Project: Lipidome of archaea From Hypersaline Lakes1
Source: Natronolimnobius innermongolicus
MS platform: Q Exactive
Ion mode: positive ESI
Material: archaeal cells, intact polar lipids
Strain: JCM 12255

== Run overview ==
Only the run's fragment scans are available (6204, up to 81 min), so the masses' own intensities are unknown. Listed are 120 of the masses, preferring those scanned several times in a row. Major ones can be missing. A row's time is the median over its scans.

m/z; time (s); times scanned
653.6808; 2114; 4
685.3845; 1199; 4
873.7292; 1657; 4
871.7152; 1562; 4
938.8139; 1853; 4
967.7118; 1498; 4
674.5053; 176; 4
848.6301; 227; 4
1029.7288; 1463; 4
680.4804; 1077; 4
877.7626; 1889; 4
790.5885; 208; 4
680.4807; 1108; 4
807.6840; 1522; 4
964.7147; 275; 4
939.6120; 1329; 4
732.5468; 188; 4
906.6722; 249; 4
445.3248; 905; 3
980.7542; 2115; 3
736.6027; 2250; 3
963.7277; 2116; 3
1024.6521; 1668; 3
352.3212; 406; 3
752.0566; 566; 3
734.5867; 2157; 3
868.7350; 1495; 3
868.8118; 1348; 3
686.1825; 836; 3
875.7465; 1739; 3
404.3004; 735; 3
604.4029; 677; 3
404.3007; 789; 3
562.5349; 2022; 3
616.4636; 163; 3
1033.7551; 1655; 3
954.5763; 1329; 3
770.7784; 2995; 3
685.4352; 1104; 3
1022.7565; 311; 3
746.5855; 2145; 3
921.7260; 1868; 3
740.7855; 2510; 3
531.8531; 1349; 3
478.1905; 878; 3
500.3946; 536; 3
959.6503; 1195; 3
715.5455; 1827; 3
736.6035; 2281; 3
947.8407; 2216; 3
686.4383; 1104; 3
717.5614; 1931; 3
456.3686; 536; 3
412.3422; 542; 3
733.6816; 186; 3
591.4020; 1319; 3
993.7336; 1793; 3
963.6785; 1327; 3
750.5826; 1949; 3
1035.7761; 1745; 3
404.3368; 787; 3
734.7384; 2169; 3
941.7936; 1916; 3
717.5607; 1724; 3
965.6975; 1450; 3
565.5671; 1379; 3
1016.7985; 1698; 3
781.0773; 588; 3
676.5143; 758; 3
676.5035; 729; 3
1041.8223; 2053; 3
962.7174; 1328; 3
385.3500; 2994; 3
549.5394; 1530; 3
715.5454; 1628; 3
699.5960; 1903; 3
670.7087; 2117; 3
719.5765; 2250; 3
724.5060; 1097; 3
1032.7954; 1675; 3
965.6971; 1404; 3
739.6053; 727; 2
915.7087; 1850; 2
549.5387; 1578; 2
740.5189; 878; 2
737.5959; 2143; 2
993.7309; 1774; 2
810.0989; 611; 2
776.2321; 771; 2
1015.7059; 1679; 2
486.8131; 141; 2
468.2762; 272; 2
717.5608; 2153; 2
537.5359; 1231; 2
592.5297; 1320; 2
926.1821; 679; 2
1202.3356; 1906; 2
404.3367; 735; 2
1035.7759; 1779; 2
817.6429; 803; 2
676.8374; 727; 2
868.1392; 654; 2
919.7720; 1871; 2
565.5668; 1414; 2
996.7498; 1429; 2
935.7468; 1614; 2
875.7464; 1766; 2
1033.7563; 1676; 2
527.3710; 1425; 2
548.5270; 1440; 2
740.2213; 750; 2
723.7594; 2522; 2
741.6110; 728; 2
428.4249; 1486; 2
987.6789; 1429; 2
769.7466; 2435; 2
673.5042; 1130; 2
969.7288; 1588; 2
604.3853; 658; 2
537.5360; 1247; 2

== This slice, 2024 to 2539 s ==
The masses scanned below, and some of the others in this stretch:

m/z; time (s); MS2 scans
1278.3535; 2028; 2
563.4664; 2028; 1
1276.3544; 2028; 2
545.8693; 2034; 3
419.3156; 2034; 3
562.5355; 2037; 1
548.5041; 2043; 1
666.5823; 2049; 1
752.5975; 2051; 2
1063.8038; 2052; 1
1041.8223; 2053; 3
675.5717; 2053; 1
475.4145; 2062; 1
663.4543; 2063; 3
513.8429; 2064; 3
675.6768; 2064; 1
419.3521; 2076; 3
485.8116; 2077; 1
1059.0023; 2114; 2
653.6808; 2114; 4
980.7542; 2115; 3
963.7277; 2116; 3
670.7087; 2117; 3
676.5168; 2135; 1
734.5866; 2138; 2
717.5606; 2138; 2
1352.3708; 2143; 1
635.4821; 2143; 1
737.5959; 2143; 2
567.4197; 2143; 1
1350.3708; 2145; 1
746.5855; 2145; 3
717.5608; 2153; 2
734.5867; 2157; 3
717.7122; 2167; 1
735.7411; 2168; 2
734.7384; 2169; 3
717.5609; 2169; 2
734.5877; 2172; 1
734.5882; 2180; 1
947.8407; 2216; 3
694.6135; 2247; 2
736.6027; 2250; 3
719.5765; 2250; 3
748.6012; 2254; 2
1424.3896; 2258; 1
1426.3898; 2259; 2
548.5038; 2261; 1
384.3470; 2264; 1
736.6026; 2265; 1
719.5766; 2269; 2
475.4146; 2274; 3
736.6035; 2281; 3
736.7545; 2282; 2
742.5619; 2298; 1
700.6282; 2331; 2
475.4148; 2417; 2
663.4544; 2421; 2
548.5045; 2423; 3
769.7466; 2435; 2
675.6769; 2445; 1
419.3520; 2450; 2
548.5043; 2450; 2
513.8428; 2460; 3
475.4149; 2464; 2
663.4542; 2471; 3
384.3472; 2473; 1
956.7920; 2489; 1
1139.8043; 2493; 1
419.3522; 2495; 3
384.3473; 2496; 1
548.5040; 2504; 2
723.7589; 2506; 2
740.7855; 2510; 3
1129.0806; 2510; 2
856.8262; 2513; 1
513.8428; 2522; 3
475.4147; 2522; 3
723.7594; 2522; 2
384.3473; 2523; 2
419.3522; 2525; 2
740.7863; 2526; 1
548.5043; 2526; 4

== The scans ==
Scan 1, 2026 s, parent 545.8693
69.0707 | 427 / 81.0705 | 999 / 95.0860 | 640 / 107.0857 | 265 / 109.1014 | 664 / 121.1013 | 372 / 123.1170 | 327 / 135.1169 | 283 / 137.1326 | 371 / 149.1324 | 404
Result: Low-mass fragments fit 137.1326 C10H17+, 135.1169 C10H15+, 123.1170 C9H15+, 121.1013 C9H13+, 109.1014 C8H13+, 107.0857 C8H11+, 95.0860 C7H11+, 81.0705 C6H9+, 69.0707 C5H9+. No confident formula. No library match.

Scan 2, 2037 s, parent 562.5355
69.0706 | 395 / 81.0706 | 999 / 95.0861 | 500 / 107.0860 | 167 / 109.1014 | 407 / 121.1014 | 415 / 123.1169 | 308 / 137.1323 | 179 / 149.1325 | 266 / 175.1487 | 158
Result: Composition C40H68N+; not identified further. (p = 0.96).
Peaks: 69.0706 C5H9+; 81.0706 C6H9+; 95.0861 C7H11+; 107.0860 C8H11+; 109.1014 C8H13+; 121.1014 C9H13+; 123.1169 C9H15+; 137.1323 C10H17+; 149.1325 C11H17+; 175.1487 C13H19+

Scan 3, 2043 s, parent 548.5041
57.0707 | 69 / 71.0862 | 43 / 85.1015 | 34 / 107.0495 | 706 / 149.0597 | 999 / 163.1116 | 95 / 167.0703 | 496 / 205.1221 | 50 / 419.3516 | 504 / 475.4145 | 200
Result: Likely Irganox 1076, CCCCCCCCCCCCCCCCCCOC(=O)CCc1cc(C(C)(C)C)c(O)c(C(C)(C)C)c1 or a close isomer (C35H62O3, [M+NH4]+). (p = 0.73). Class: Fatty Acyls.
Peaks: 57.0707 C4H9+; 71.0862 C5H11+; 107.0495 C7H7O+; 149.0597 C9H9O2+; 163.1116 C11H15O+; 167.0703 C9H11O3+

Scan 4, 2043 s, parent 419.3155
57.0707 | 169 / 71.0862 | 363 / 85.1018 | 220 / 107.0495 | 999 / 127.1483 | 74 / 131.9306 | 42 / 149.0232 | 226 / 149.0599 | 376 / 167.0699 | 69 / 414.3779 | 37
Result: Ion C26H43O4+, likely [M+H]+ of C26H42O4; structure open. (p = 0.96).
Peaks: 57.0707 C4H9+; 71.0862 C5H11+; 85.1018 C6H13+; 107.0495 C7H7O+; 127.1483 C9H19+; 149.0232 C8H5O3+; 149.0599 C9H9O2+

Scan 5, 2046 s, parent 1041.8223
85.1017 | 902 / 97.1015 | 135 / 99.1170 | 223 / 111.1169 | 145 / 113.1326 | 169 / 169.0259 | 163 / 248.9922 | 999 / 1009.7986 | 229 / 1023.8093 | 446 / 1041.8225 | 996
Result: Losses from the precursor: CH4O to 1009.7986. Low-mass fragments fit 113.1326 C8H17+, 111.1169 C8H15+, 99.1170 C7H15+, 97.1015 C7H13+, 85.1017 C6H13+. No confident formula. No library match.

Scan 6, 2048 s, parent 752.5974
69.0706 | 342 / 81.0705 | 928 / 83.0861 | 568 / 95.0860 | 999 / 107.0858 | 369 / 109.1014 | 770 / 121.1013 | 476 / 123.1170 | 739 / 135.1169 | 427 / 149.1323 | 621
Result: Ion C51H78NO3+, likely [M+NH4]+ of C51H74O3; structure open. (p = 0.79).
Peaks: 69.0706 C5H9+; 81.0705 C6H9+; 83.0861 C6H11+; 95.0860 C7H11+; 107.0858 C8H11+; 109.1014 C8H13+; 121.1013 C9H13+; 123.1170 C9H15+; 135.1169 C10H15+; 149.1323 C11H17+

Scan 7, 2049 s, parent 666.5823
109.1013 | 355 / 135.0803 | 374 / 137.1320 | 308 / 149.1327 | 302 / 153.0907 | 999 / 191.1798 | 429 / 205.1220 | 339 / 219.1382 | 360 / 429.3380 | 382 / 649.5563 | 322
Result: Ion C44H76NO3+, likely [M+NH4]+ of C44H72O3; structure open. (p = 0.93).
Structure candidates for C44H72O3 [M+NH4]+, most likely first: CCCCCCCCCCCCCCCC(=O)Oc1cc2c(c(C)c1C)OC(C)(CCC=C(C)CCC=C(C)CCC=C(C)C)CC2 (in silico) 9%; CCCCCCCCCCCCCCC(=O)Oc1c(C)c(C)c2c(c1C)CCC(C)(CCC=C(C)CCC=C(C)CCC=C(C)C)O2 (in silico) 4%; CCCCCCCCCCCCCCCC(=O)Oc1cc(C)c2c(c1C)CCC(C)(CCC=C(C)CCC=C(C)CCC=C(C)C)O2 (in silico) 3%; other 84%
Peaks: 109.1013 C8H13+; 135.0803 C9H11O+; 149.1327 C11H17+; 191.1798 C14H23+; 219.1382 C14H19O2+; 429.3380 C28H45O3+; 649.5563 C44H73O3+ loss of NH3

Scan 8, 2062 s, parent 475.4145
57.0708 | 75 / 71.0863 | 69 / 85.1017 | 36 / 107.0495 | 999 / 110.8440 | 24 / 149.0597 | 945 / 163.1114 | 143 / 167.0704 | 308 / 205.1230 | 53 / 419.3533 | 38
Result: Likely octadecyl 3-(3-tert-butyl-4-hydroxyphenyl)propanoate, CCCCCCCCCCCCCCCCCCOC(=O)CCc1ccc(O)c(C(C)(C)C)c1 or a close isomer (C31H54O3, [M+H]+). (p = 0.71). Class: Fatty Acyls.
Peaks: 57.0708 C4H9+; 71.0863 C5H11+; 107.0495 C7H7O+; 149.0597 C9H9O2+; 167.0704 C9H11O3+; 205.1230 C13H17O2+

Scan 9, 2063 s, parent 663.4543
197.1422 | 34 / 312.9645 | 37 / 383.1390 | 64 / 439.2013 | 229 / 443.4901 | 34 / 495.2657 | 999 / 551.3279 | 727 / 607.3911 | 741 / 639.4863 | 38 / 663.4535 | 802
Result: Best ion formula, uncertain: C42H64O4P+. This spectrum alone may not be enough to confirm it.

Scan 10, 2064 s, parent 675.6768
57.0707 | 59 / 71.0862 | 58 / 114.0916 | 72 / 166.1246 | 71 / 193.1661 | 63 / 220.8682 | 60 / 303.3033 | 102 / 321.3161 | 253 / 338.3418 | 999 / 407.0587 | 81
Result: Composition C44H87N2O2+; not identified further.

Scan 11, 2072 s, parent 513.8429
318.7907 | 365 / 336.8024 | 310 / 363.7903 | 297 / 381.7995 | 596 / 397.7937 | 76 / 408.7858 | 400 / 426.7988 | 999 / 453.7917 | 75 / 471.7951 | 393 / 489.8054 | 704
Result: Reads as inorganic or metal-containing ion. (p = 0.80)

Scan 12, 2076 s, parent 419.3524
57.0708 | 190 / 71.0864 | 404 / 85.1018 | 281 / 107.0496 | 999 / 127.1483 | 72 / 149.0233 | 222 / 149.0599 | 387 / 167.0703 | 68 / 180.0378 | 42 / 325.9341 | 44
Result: Ion C27H47O3+, likely [M+H]+ of C27H46O3; structure open. (p = 0.98). Class: Fatty Acyls.
Structure candidates for C27H46O3 [M+H]+, most likely first: octadecyl 3-(4-hydroxyphenyl)propanoate, CCCCCCCCCCCCCCCCCCOC(=O)CCc1ccc(O)cc1 29%; other 71%
Peaks: 57.0708 C4H9+; 71.0864 C5H11+; 85.1018 C6H13+; 107.0496 C7H7O+; 127.1483 C9H19+; 149.0599 C9H9O2+; 167.0703 C9H11O3+

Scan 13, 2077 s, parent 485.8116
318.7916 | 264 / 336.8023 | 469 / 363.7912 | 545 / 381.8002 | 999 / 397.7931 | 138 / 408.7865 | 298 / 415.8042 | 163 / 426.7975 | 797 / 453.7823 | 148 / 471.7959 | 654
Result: Reads as inorganic or metal-containing ion. (p = 0.80)

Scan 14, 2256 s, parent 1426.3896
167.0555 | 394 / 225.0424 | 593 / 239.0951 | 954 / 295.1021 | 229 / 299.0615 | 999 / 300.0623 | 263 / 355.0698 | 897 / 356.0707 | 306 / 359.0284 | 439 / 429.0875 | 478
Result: Reads as siloxane background ion. (p = 0.95)

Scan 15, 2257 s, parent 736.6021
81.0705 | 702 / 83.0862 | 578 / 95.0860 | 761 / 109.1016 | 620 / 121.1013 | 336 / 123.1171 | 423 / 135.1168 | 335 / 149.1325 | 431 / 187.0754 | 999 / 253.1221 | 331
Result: Ion C51H78NO2+, likely [M+NH4]+ of C51H74O2; structure open. (p = 0.96). Class: Prenol lipids.
Structure candidates for C51H74O2 [M+NH4]+, most likely first: Menaquinone MK-8(VIII-H2), CC(=CCCC(C)=CCCC(C)=CCCC(C)=CCC1=C(C)C(=O)c2ccccc2C1=O)CCC=C(C)CCC=C(C)CCC=C(C)CCCC(C)C 13%; CC(=CCCC(C)=CCCC(C)CCCC(C)=CCC1=C(C)C(=O)c2ccccc2C1=O)CCC=C(C)CCC=C(C)CCC1C(C)=CCCC1(C)C 4%; other 83%
Peaks: 81.0705 C6H9+; 83.0862 C6H11+; 95.0860 C7H11+; 109.1016 C8H13+; 121.1013 C9H13+; 123.1171 C9H15+; 135.1168 C10H15+; 149.1325 C11H17+; 187.0754 C12H11O2+

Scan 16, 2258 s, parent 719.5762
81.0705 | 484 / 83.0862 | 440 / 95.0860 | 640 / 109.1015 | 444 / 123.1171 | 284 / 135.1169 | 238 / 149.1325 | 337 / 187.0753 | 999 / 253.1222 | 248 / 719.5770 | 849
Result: Appears at about the same time as scan 15, and the two masses fit one molecule, C51H74O2, as [M+NH4]+ there and [M+H]+ here. So this ion is probably C51H75O2+.
Structure candidates for C51H74O2 [M+H]+, most likely first: Dihydromenaquinone-8, CC(C)=CCCC(C)=CCCC(C)=CCCC(C)=CCCC(C)=CCCC(C)=CCCC(C)CCCC(C)=CCC1=C(C)C(=O)c2ccccc2C1=O 26%; CC(=CCCC(C)=CCCC(C)CCCC(C)=CCC1=C(C)C(=O)c2ccccc2C1=O)CCC=C(C)CCC=C(C)CCC1C(C)=CCCC1(C)C 7%; CCC(C)=CCCC(C)=CCCC(C)=CCCC(C)=CCCC(C)=CCCC(C)=CCC(C)CCCC(C)=CCC1=C(C)C(=O)c2ccccc2C1=O 4%; other 63%
Peaks: 81.0705 C6H9+; 83.0862 C6H11+; 95.0860 C7H11+; 109.1015 C8H13+; 123.1171 C9H15+; 135.1169 C10H15+; 149.1325 C11H17+; 187.0753 C12H11O2+; 719.5770 precursor

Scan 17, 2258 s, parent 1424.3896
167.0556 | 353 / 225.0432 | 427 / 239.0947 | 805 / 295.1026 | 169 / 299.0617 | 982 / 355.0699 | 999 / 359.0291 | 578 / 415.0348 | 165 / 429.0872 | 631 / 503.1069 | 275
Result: Reads as siloxane background ion. (p = 0.95)

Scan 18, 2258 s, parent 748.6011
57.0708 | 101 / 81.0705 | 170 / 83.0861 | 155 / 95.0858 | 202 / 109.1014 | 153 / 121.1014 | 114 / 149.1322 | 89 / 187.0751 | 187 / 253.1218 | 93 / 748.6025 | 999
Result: Low-mass fragments fit 121.1014 C9H13+, 109.1014 C8H13+, 95.0858 C7H11+, 83.0861 C6H11+, 81.0705 C6H9+. No confident formula. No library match.

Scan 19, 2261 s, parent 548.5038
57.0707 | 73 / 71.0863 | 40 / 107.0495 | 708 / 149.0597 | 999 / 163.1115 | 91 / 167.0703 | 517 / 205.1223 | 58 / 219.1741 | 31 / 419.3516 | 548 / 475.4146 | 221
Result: Likely Irganox 1076, CCCCCCCCCCCCCCCCCCOC(=O)CCc1cc(C(C)(C)C)c(O)c(C(C)(C)C)c1 or a close isomer (C35H62O3, [M+NH4]+). (p = 0.73). Class: Fatty Acyls.
Peaks: 57.0707 C4H9+; 107.0495 C7H7O+; 149.0597 C9H9O2+; 167.0703 C9H11O3+; 205.1223 C13H17O2+

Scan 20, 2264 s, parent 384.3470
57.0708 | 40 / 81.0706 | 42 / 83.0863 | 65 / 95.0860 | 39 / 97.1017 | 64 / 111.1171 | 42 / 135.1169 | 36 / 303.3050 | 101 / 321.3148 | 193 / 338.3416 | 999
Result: Composition C23H46NO3+; not identified further.

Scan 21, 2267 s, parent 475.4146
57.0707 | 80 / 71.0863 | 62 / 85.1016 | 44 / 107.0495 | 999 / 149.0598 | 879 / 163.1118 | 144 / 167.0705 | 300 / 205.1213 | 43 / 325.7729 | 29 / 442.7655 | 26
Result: Likely octadecyl 3-(3-tert-butyl-4-hydroxyphenyl)propanoate, CCCCCCCCCCCCCCCCCCOC(=O)CCc1ccc(O)c(C(C)(C)C)c1 or a close isomer (C31H54O3, [M+H]+). (p = 0.71). Class: Fatty Acyls.
Peaks: 57.0707 C4H9+; 71.0863 C5H11+; 85.1016 C6H13+; 107.0495 C7H7O+; 149.0598 C9H9O2+; 163.1118 C11H15O+; 167.0705 C9H11O3+

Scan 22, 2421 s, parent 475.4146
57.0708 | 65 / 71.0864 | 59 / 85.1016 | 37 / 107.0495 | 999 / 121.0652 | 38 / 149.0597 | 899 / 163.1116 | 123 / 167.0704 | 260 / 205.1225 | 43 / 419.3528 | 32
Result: Likely octadecyl 3-(3-tert-butyl-4-hydroxyphenyl)propanoate, CCCCCCCCCCCCCCCCCCOC(=O)CCc1ccc(O)c(C(C)(C)C)c1 or a close isomer (C31H54O3, [M+H]+). (p = 0.71). Class: Fatty Acyls.
Peaks: 57.0708 C4H9+; 71.0864 C5H11+; 107.0495 C7H7O+; 149.0597 C9H9O2+; 163.1116 C11H15O+; 167.0704 C9H11O3+; 205.1225 C13H17O2+

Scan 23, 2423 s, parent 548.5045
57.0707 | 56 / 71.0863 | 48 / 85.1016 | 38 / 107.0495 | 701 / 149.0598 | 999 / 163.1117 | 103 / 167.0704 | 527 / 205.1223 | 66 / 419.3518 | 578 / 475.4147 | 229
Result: Likely Irganox 1076, CCCCCCCCCCCCCCCCCCOC(=O)CCc1cc(C(C)(C)C)c(O)c(C(C)(C)C)c1 or a close isomer (C35H62O3, [M+NH4]+). (p = 0.73). Class: Fatty Acyls.
Peaks: 57.0707 C4H9+; 71.0863 C5H11+; 107.0495 C7H7O+; 149.0598 C9H9O2+; 163.1117 C11H15O+; 167.0704 C9H11O3+

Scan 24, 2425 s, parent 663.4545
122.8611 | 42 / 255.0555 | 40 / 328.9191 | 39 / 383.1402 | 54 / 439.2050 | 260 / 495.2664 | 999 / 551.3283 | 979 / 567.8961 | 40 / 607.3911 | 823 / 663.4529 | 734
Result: Best ion formula, uncertain: C42H64O4P+. This spectrum alone may not be enough to confirm it.

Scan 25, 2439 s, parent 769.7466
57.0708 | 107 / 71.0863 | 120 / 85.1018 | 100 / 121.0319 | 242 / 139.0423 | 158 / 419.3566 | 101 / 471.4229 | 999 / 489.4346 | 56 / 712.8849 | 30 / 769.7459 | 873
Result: Low-mass fragments fit 85.1018 C6H13+, 71.0863 C5H11+. No confident formula. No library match.

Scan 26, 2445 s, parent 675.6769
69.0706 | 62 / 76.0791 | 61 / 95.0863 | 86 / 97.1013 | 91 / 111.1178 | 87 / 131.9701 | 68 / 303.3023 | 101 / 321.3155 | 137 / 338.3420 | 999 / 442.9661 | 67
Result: Composition C44H87N2O2+; not identified further.

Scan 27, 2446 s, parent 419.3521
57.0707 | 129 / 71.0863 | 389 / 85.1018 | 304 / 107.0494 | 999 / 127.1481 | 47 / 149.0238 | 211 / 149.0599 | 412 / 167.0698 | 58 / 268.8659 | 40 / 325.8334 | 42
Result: Ion C27H47O3+, likely [M+H]+ of C27H46O3; structure open. (p = 0.99). Class: Fatty Acyls.
Structure candidates for C27H46O3 [M+H]+, most likely first: octadecyl 3-(4-hydroxyphenyl)propanoate, CCCCCCCCCCCCCCCCCCOC(=O)CCc1ccc(O)cc1 29%; other 71%
Peaks: 57.0707 C4H9+; 71.0863 C5H11+; 85.1018 C6H13+; 107.0494 C7H7O+; 127.1481 C9H19+; 149.0599 C9H9O2+

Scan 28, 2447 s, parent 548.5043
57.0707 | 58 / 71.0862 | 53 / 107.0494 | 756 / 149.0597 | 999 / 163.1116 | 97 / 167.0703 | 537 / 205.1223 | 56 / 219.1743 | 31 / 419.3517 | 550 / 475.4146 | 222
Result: Likely Irganox 1076, CCCCCCCCCCCCCCCCCCOC(=O)CCc1cc(C(C)(C)C)c(O)c(C(C)(C)C)c1 or a close isomer (C35H62O3, [M+NH4]+). (p = 0.81). Class: Fatty Acyls.
Peaks: 57.0707 C4H9+; 71.0862 C5H11+; 107.0494 C7H7O+; 149.0597 C9H9O2+; 163.1116 C11H15O+; 167.0703 C9H11O3+

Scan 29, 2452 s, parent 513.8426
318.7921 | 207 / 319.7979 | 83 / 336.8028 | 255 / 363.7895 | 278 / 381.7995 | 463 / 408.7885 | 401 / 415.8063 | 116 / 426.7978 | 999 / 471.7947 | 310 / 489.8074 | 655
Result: Reads as inorganic or metal-containing ion. (p = 0.80)

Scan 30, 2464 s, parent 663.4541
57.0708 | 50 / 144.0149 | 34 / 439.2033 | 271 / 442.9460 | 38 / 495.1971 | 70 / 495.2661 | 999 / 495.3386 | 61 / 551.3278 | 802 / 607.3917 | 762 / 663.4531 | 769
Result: Likely Tris(2,4-di-tert-butylphenyl)phosphate, CC(C)(C)c1ccc(OP(=O)(Oc2ccc(C(C)(C)C)cc2C(C)(C)C)Oc2ccc(C(C)(C)C)cc2C(C)(C)C)c(C(C)(C)C)c1 (C42H63O4P, [M+H]+).

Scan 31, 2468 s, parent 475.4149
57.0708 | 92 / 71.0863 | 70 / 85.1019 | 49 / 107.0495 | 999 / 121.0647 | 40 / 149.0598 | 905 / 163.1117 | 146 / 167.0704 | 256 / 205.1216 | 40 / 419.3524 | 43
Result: Likely octadecyl 3-(3-tert-butyl-4-hydroxyphenyl)propanoate, CCCCCCCCCCCCCCCCCCOC(=O)CCc1ccc(O)c(C(C)(C)C)c1 or a close isomer (C31H54O3, [M+H]+). (p = 0.71). Class: Fatty Acyls.
Peaks: 57.0708 C4H9+; 71.0863 C5H11+; 85.1019 C6H13+; 107.0495 C7H7O+; 121.0647 C8H9O+; 149.0598 C9H9O2+; 163.1117 C11H15O+; 167.0704 C9H11O3+

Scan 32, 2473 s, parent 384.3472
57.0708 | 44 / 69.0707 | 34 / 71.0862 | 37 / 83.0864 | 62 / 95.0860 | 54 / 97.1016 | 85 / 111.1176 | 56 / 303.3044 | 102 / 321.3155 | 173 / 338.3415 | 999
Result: Composition C23H46NO3+; not identified further.

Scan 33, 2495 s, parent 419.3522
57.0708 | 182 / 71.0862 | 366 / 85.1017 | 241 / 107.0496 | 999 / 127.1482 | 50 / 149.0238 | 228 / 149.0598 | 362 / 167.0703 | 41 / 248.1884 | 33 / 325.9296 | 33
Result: Ion C27H47O3+, likely [M+H]+ of C27H46O3; structure open. (p = 0.99). Class: Fatty Acyls.
Structure candidates for C27H46O3 [M+H]+, most likely first: octadecyl 3-(4-hydroxyphenyl)propanoate, CCCCCCCCCCCCCCCCCCOC(=O)CCc1ccc(O)cc1 29%; other 71%
Peaks: 57.0708 C4H9+; 71.0862 C5H11+; 85.1017 C6H13+; 107.0496 C7H7O+; 127.1482 C9H19+; 149.0598 C9H9O2+; 167.0703 C9H11O3+

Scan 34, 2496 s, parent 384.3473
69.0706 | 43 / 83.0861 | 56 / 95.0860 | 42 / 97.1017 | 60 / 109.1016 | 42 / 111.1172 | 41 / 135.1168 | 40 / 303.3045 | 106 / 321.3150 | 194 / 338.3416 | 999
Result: Composition C23H46NO3+; not identified further.

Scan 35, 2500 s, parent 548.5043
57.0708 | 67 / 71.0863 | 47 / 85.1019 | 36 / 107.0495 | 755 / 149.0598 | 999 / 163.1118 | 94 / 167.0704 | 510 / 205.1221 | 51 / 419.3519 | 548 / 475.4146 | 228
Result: Likely Irganox 1076, CCCCCCCCCCCCCCCCCCOC(=O)CCc1cc(C(C)(C)C)c(O)c(C(C)(C)C)c1 or a close isomer (C35H62O3, [M+NH4]+). (p = 0.73). Class: Fatty Acyls.
Peaks: 57.0708 C4H9+; 71.0863 C5H11+; 107.0495 C7H7O+; 149.0598 C9H9O2+; 163.1118 C11H15O+; 167.0704 C9H11O3+

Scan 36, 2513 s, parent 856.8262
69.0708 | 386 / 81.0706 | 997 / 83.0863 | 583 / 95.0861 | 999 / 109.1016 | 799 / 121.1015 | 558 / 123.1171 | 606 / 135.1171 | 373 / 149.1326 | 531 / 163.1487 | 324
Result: Low-mass fragments fit 163.1487 C12H19+, 135.1171 C10H15+, 123.1171 C9H15+, 121.1015 C9H13+, 109.1016 C8H13+, 95.0861 C7H11+, 83.0863 C6H11+, 81.0706 C6H9+, 69.0708 C5H9+. No confident formula. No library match.

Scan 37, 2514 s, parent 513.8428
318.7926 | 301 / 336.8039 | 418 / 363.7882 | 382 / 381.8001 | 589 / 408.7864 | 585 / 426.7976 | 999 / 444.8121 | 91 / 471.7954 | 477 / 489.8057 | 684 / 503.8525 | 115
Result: Reads as inorganic or metal-containing ion. (p = 0.80)

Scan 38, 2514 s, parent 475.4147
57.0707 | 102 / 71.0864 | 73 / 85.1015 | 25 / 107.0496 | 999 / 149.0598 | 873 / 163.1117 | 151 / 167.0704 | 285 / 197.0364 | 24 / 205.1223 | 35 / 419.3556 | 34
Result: Likely octadecyl 3-(3-tert-butyl-4-hydroxyphenyl)propanoate, CCCCCCCCCCCCCCCCCCOC(=O)CCc1ccc(O)c(C(C)(C)C)c1 or a close isomer (C31H54O3, [M+H]+). (p = 0.71). Class: Fatty Acyls.
Peaks: 57.0707 C4H9+; 71.0864 C5H11+; 107.0496 C7H7O+; 149.0598 C9H9O2+; 163.1117 C11H15O+; 167.0704 C9H11O3+

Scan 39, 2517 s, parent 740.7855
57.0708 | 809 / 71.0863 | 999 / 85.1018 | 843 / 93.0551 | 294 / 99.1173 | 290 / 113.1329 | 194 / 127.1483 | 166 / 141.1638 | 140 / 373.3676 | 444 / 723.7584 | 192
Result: Ion C48H102NO3+, likely [M+NH4]+ of C48H98O3; structure open. (p = 0.81).
Peaks: 57.0708 C4H9+; 71.0863 C5H11+; 85.1018 C6H13+; 93.0551 C3H9O3+; 99.1173 C7H15+; 113.1329 C8H17+; 127.1483 C9H19+; 141.1638 C10H21+

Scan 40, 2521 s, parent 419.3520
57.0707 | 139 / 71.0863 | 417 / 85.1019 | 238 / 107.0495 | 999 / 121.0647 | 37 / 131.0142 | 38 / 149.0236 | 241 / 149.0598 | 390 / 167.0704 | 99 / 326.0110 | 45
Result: Ion C27H47O3+, likely [M+H]+ of C27H46O3; structure open. (p = 0.98). Class: Fatty Acyls.
Structure candidates for C27H46O3 [M+H]+, most likely first: octadecyl 3-(4-hydroxyphenyl)propanoate, CCCCCCCCCCCCCCCCCCOC(=O)CCc1ccc(O)cc1 29%; other 71%
Peaks: 57.0707 C4H9+; 71.0863 C5H11+; 85.1019 C6H13+; 107.0495 C7H7O+; 149.0598 C9H9O2+; 167.0704 C9H11O3+

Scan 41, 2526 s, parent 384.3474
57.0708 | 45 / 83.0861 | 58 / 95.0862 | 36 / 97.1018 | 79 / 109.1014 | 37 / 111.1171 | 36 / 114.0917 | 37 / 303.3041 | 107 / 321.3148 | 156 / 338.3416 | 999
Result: Composition C23H46NO3+; not identified further.

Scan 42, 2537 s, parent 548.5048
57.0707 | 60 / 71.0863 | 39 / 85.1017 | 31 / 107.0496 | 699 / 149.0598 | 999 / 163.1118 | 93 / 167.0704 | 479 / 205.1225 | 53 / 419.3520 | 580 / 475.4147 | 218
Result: Likely Irganox 1076, CCCCCCCCCCCCCCCCCCOC(=O)CCc1cc(C(C)(C)C)c(O)c(C(C)(C)C)c1 or a close isomer (C35H62O3, [M+NH4]+). (p = 0.73). Class: Fatty Acyls.
Peaks: 57.0707 C4H9+; 107.0496 C7H7O+; 149.0598 C9H9O2+; 163.1118 C11H15O+; 167.0704 C9H11O3+; 205.1225 C13H17O2+

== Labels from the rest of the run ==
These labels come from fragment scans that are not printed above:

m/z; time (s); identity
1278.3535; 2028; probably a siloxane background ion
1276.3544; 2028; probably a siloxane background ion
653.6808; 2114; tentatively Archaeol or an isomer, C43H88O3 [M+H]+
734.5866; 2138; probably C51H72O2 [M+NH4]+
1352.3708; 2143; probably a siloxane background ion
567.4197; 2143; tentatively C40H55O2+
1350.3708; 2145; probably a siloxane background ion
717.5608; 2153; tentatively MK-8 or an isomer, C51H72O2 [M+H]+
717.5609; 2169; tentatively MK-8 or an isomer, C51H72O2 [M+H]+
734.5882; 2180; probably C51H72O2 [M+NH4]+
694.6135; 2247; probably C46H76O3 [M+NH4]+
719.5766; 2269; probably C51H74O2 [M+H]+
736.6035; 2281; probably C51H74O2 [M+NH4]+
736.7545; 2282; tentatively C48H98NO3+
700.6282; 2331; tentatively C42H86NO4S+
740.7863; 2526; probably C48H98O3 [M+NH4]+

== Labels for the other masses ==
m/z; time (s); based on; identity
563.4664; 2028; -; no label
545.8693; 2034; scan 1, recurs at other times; no label (perhaps background, or a peak's tail)
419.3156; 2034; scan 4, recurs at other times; probably C26H42O4 [M+H]+ (perhaps background, or a peak's tail)
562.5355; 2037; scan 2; C40H68N+
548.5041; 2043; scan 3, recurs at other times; likely Irganox 1076 or an isomer, C35H62O3 [M+NH4]+, usually a lab contaminant (perhaps background, or a peak's tail)
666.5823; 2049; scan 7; probably C44H72O3 [M+NH4]+
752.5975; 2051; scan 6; probably C51H74O3 [M+NH4]+
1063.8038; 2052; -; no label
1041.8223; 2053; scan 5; no label
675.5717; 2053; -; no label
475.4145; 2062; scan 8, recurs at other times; likely octadecyl 3-(3-tert-butyl-4-hydroxyphenyl)propanoate or an isomer, C31H54O3 [M+H]+, usually a lab contaminant (perhaps background, or a peak's tail)
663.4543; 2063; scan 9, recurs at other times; tentatively C42H64O4P+ (perhaps background, or a peak's tail)
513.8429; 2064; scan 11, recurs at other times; probably an inorganic or metal-containing ion (perhaps background, or a peak's tail)
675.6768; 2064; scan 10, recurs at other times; probably C44H87N2O2+ (perhaps background, or a peak's tail)
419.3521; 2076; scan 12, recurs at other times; probably C27H46O3 [M+H]+ (perhaps background, or a peak's tail)
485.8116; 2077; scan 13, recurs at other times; probably an inorganic or metal-containing ion (perhaps background, or a peak's tail)
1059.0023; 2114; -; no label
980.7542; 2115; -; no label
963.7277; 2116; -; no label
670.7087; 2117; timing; probably [M+NH4]+ of the molecule that gives 653.6808 (tentatively Archaeol or an isomer)
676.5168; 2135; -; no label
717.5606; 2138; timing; probably [M+H]+ of the molecule that gives 734.5866 (C51H72O2)
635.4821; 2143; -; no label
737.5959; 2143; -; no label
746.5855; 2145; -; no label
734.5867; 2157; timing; probably [M+NH4]+ of the molecule that gives 717.5608 (tentatively MK-8 or an isomer)
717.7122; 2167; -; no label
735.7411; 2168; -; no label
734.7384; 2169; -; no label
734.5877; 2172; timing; probably [M+NH4]+ of the molecule that gives 717.5609 (tentatively MK-8 or an isomer)
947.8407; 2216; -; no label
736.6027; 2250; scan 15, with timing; probably [M+NH4]+ of the molecule that gives 719.5765 (C51H74O2)
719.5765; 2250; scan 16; probably C51H74O2 [M+H]+
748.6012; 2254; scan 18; no label
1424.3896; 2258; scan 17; probably a siloxane background ion
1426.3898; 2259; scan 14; probably a siloxane background ion
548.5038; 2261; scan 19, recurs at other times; likely Irganox 1076 or an isomer, C35H62O3 [M+NH4]+, usually a lab contaminant (perhaps background, or a peak's tail)
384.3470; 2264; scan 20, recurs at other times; probably C23H46NO3+ (perhaps background, or a peak's tail)
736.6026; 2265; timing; probably [M+NH4]+ of the molecule that gives 719.5766 (C51H74O2)
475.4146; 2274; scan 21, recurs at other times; likely octadecyl 3-(3-tert-butyl-4-hydroxyphenyl)propanoate or an isomer, C31H54O3 [M+H]+, usually a lab contaminant (perhaps background, or a peak's tail)
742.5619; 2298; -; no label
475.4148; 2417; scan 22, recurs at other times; likely octadecyl 3-(3-tert-butyl-4-hydroxyphenyl)propanoate or an isomer, C31H54O3 [M+H]+, usually a lab contaminant (perhaps background, or a peak's tail)
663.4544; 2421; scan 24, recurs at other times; tentatively C42H64O4P+ (perhaps background, or a peak's tail)
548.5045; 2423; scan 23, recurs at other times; likely Irganox 1076 or an isomer, C35H62O3 [M+NH4]+, usually a lab contaminant (perhaps background, or a peak's tail)
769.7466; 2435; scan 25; no label
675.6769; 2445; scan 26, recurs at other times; probably C44H87N2O2+ (perhaps background, or a peak's tail)
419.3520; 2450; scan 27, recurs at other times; probably C27H46O3 [M+H]+ (perhaps background, or a peak's tail)
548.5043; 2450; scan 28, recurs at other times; likely Irganox 1076 or an isomer, C35H62O3 [M+NH4]+, usually a lab contaminant (perhaps background, or a peak's tail)
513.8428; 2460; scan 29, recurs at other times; probably an inorganic or metal-containing ion (perhaps background, or a peak's tail)
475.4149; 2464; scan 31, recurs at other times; likely octadecyl 3-(3-tert-butyl-4-hydroxyphenyl)propanoate or an isomer, C31H54O3 [M+H]+, usually a lab contaminant (perhaps background, or a peak's tail)
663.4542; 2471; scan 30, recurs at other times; likely Tris(2,4-di-tert-butylphenyl)phosphate, C42H63O4P [M+H]+, usually a lab contaminant (perhaps background, or a peak's tail)
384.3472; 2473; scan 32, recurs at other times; probably C23H46NO3+ (perhaps background, or a peak's tail)
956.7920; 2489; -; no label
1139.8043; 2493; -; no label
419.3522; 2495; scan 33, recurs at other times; probably C27H46O3 [M+H]+ (perhaps background, or a peak's tail)
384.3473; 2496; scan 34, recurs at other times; probably C23H46NO3+ (perhaps background, or a peak's tail)
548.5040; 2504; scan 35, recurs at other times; likely Irganox 1076 or an isomer, C35H62O3 [M+NH4]+, usually a lab contaminant (perhaps background, or a peak's tail)
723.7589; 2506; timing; probably [M+H]+ of the molecule that gives 740.7855 (C48H98O3)
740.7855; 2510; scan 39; probably C48H98O3 [M+NH4]+
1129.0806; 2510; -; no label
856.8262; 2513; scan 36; no label
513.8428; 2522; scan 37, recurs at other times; probably an inorganic or metal-containing ion (perhaps background, or a peak's tail)
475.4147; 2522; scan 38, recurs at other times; likely octadecyl 3-(3-tert-butyl-4-hydroxyphenyl)propanoate or an isomer, C31H54O3 [M+H]+, usually a lab contaminant (perhaps background, or a peak's tail)
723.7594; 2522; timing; probably [M+H]+ of the molecule that gives 740.7863 (C48H98O3)
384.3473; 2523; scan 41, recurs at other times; probably C23H46NO3+ (perhaps background, or a peak's tail)
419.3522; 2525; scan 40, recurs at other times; probably C27H46O3 [M+H]+ (perhaps background, or a peak's tail)
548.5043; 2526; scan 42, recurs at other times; likely Irganox 1076 or an isomer, C35H62O3 [M+NH4]+, usually a lab contaminant (perhaps background, or a peak's tail)

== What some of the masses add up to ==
- At 2114 s, 2 masses probably come from one molecule, tentatively Archaeol or an isomer (C43H88O3): 653.6808 [M+H]+ and 670.7087 [M+NH4]+.
- At 2138 s, 2 masses probably come from one molecule, C51H72O2: 734.5866 [M+NH4]+ and 717.5606 [M+H]+.
- At 2153 s, 2 masses probably come from one molecule, tentatively MK-8 or an isomer (C51H72O2): 717.5608 [M+H]+ and 734.5867 [M+NH4]+.
- At 2169 s, 2 masses probably come from one molecule, tentatively MK-8 or an isomer (C51H72O2): 717.5609 [M+H]+ and 734.5877 [M+NH4]+.
- At 2250 s, 2 masses probably come from one molecule, C51H74O2: 719.5765 [M+H]+ and 736.6027 [M+NH4]+.
- At 2269 s, 2 masses probably come from one molecule, C51H74O2: 719.5766 [M+H]+ and 736.6026 [M+NH4]+.
- At 2510 s, 2 masses probably come from one molecule, C48H98O3: 740.7855 [M+NH4]+ and 723.7589 [M+H]+.
- At 2526 s, 2 masses probably come from one molecule, C48H98O3: 740.7863 [M+NH4]+ and 723.7594 [M+H]+.